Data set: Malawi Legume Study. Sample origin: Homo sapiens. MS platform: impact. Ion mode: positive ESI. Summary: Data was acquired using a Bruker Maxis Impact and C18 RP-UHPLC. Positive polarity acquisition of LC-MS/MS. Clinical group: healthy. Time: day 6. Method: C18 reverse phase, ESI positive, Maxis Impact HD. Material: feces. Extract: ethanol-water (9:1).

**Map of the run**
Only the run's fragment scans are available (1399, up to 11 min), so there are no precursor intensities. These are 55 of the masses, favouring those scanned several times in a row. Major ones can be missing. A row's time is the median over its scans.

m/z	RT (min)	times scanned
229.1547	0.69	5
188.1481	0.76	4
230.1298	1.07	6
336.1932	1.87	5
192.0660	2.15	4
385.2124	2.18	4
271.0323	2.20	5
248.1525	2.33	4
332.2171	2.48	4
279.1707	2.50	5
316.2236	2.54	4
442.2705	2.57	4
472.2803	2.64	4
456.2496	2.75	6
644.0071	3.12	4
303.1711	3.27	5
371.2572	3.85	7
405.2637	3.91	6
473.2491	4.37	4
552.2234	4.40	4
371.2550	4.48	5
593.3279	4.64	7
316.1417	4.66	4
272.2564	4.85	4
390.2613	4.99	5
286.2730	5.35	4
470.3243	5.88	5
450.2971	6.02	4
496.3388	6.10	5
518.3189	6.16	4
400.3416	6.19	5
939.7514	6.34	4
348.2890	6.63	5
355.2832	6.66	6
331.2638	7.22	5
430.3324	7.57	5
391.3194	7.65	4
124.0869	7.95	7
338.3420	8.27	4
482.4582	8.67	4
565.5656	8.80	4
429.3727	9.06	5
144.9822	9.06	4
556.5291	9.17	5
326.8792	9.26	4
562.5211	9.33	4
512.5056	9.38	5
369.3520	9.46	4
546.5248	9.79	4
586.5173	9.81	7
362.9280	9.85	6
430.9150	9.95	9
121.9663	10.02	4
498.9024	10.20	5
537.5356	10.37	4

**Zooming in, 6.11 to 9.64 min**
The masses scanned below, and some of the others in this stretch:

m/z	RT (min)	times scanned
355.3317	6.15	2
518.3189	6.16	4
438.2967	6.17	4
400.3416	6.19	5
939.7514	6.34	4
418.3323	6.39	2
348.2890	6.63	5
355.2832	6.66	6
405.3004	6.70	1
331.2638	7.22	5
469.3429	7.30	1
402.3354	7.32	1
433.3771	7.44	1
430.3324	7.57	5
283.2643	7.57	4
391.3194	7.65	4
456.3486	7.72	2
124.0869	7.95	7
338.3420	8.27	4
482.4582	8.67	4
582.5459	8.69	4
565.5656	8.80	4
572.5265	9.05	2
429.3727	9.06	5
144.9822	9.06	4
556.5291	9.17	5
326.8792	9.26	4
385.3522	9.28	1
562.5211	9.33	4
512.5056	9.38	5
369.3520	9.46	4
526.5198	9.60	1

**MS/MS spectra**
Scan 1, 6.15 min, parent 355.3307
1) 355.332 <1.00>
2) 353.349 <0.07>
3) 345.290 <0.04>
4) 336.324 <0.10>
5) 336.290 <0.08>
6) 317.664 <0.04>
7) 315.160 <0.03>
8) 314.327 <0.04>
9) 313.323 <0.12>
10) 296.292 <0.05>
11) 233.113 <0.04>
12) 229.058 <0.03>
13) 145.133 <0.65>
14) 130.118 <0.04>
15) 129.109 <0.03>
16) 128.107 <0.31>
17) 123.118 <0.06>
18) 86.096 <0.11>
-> Best ion formula, uncertain: C21H43N2O2+.
Assigned peaks: 86.096 C5H12N+ | 123.118 C9H15+ | 128.107 C7H14NO+ | 145.133 C7H17N2O+ | 296.292 C19H38NO+ | 313.323 C19H41N2O+ | 355.332 C21H43N2O2+ (precursor)
Structure candidates for C21H42N2O2 [M+H]+, most likely first: CCCCCCCCCCCCCC(=O)NCCCCCNC(C)=O (in silico), p=0.10 | not listed, p=0.90

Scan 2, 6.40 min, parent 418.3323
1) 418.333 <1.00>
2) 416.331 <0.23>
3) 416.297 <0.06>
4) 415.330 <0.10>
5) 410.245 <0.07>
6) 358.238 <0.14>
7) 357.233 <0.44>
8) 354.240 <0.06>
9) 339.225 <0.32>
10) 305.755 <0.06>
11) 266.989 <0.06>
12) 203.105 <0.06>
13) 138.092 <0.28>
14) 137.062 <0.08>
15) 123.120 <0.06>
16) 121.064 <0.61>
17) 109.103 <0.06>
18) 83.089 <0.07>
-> Composition C26H44NO3+; not identified further.

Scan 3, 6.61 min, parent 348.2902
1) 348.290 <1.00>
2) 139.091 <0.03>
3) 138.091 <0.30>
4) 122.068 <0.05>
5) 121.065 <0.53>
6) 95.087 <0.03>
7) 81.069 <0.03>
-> Composition C22H38NO2+; not identified further. Likely class: Phenols.
Assigned peaks: 81.069 C6H9+ | 95.087 C7H11+ | 121.065 C8H9O+ | 138.091 C8H12NO+ | 348.290 C22H38NO2+ (precursor)

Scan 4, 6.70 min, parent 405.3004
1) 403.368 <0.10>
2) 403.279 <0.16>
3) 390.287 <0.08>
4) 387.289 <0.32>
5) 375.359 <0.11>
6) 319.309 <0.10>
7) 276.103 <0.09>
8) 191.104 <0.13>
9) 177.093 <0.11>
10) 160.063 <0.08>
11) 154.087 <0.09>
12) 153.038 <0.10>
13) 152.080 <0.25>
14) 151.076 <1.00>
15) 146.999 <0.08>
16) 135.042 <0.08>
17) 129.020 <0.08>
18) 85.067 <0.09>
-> Composition C25H41O4+; not identified further.
Assigned peaks: 151.076 C9H11O2+ | 387.289 C25H39O3+
Structure candidates for C25H40O4 [M+H]+, most likely first: 11'-Carboxy-gamma-chromanol, Cc1c(O)cc2c(c1C)OC(C)(CCCC(C)CCCC(C)CCC(=O)O)CC2, p=0.14 | not listed, p=0.86

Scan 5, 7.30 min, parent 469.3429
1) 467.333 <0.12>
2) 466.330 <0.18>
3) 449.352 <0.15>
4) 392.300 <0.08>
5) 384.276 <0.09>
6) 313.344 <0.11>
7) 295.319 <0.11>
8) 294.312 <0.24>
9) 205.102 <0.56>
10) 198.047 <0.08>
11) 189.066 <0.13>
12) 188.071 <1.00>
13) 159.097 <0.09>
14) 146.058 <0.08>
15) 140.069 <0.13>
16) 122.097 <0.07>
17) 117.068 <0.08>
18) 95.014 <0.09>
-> Likely formula C29H44N2O3 ([M+H]+, ion C29H45N2O3+). Likely class: Carboxylic acids and derivatives.
Assigned peaks: 122.097 C8H12N+ | 188.071 C11H10NO2+ | 189.066 C10H9N2O2+ | 205.102 C16H13+

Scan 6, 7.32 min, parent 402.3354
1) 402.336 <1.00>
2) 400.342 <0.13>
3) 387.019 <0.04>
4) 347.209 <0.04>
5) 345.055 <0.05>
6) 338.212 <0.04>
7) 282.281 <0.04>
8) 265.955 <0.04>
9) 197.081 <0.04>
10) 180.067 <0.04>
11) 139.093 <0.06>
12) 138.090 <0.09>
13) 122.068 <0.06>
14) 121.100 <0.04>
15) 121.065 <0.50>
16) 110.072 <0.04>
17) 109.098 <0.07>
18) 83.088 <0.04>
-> Likely formula C26H43NO2 ([M+H]+, ion C26H44NO2+).
Assigned peaks: 121.065 C8H9O+ | 121.100 C9H13+ | 138.090 C8H12NO+ | 402.336 C26H44NO2+ (precursor)

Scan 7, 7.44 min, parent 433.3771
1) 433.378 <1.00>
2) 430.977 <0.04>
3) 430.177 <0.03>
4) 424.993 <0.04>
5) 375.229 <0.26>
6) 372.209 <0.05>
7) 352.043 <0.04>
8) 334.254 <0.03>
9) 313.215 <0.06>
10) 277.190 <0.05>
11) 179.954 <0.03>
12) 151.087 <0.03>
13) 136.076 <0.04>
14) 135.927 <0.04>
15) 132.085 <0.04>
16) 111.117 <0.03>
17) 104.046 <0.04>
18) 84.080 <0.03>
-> Low-mass fragments fit 111.117 C8H15+, 84.080 C5H10N+.

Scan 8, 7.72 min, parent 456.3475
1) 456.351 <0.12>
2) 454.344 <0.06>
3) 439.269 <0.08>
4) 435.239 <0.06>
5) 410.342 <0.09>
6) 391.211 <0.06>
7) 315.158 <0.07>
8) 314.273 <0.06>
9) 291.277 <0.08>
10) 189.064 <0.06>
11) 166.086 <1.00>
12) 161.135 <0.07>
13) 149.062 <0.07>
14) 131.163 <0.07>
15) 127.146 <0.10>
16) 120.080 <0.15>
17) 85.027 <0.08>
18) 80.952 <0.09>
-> Likely formula C29H45NO3 ([M+H]+, ion C29H46NO3+).
Assigned peaks: 85.027 C4H5O2+ | 120.080 C8H10N+ | 166.086 C9H12NO2+ | 410.342 C28H44NO+ | 456.351 C29H46NO3+ (precursor)

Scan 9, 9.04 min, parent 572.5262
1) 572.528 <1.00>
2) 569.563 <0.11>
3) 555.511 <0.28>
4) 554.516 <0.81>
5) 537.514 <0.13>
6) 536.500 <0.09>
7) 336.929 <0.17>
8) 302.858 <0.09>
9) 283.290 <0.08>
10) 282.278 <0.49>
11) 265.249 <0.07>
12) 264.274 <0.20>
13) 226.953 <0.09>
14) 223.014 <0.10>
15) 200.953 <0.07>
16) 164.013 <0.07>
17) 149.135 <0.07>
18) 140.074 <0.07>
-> Composition C34H70NO5+; not identified further. Likely class: Sphingolipids.
Assigned peaks: 282.278 C18H36NO+ | 536.500 C34H66NO3+ | 554.516 C34H68NO4+ | 572.528 C34H70NO5+ (precursor)

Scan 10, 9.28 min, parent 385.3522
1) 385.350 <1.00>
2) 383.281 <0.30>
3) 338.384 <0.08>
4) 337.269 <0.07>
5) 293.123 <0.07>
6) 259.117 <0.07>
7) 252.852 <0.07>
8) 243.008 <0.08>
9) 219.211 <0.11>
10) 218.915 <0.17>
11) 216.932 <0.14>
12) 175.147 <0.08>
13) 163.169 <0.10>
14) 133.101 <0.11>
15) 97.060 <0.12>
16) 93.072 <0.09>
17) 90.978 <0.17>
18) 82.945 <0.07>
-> Low-mass fragments fit 133.101 C10H13+.

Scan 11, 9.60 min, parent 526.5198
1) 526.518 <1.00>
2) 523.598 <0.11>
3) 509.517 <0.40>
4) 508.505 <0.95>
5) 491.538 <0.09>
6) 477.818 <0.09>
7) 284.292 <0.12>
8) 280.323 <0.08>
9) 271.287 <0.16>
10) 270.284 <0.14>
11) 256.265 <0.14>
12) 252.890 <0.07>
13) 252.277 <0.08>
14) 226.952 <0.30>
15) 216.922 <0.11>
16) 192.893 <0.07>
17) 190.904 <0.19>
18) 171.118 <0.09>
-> Composition C33H68NO3+; not identified further.
Assigned peaks: 256.265 C16H34NO+ | 284.292 C18H38NO+ | 508.505 C33H66NO2+ | 526.518 C33H68NO3+ (precursor)

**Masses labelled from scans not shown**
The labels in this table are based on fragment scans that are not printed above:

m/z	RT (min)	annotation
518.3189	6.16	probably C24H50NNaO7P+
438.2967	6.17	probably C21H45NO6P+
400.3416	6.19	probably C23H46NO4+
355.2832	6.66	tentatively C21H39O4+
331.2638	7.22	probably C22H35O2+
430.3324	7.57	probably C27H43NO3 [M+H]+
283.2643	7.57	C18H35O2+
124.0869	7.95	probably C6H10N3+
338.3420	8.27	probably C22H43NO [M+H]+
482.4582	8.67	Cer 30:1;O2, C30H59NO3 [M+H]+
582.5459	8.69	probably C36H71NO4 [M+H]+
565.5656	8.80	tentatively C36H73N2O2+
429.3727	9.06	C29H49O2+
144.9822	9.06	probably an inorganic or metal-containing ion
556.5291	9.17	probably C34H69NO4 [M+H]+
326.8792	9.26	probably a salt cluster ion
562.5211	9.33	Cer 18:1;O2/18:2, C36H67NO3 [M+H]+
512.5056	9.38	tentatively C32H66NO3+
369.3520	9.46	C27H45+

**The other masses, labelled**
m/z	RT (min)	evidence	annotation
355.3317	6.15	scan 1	tentatively C21H43N2O2+
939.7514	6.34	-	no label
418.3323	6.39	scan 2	probably C26H44NO3+
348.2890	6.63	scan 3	C22H38NO2+
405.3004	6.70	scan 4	C25H41O4+
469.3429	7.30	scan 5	probably C29H44N2O3 [M+H]+
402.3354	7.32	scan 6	probably C26H43NO2 [M+H]+
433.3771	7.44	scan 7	no label
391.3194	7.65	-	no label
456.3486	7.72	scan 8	probably C29H45NO3 [M+H]+
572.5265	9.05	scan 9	C34H70NO5+
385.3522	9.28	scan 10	no label
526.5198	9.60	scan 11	C33H68NO3+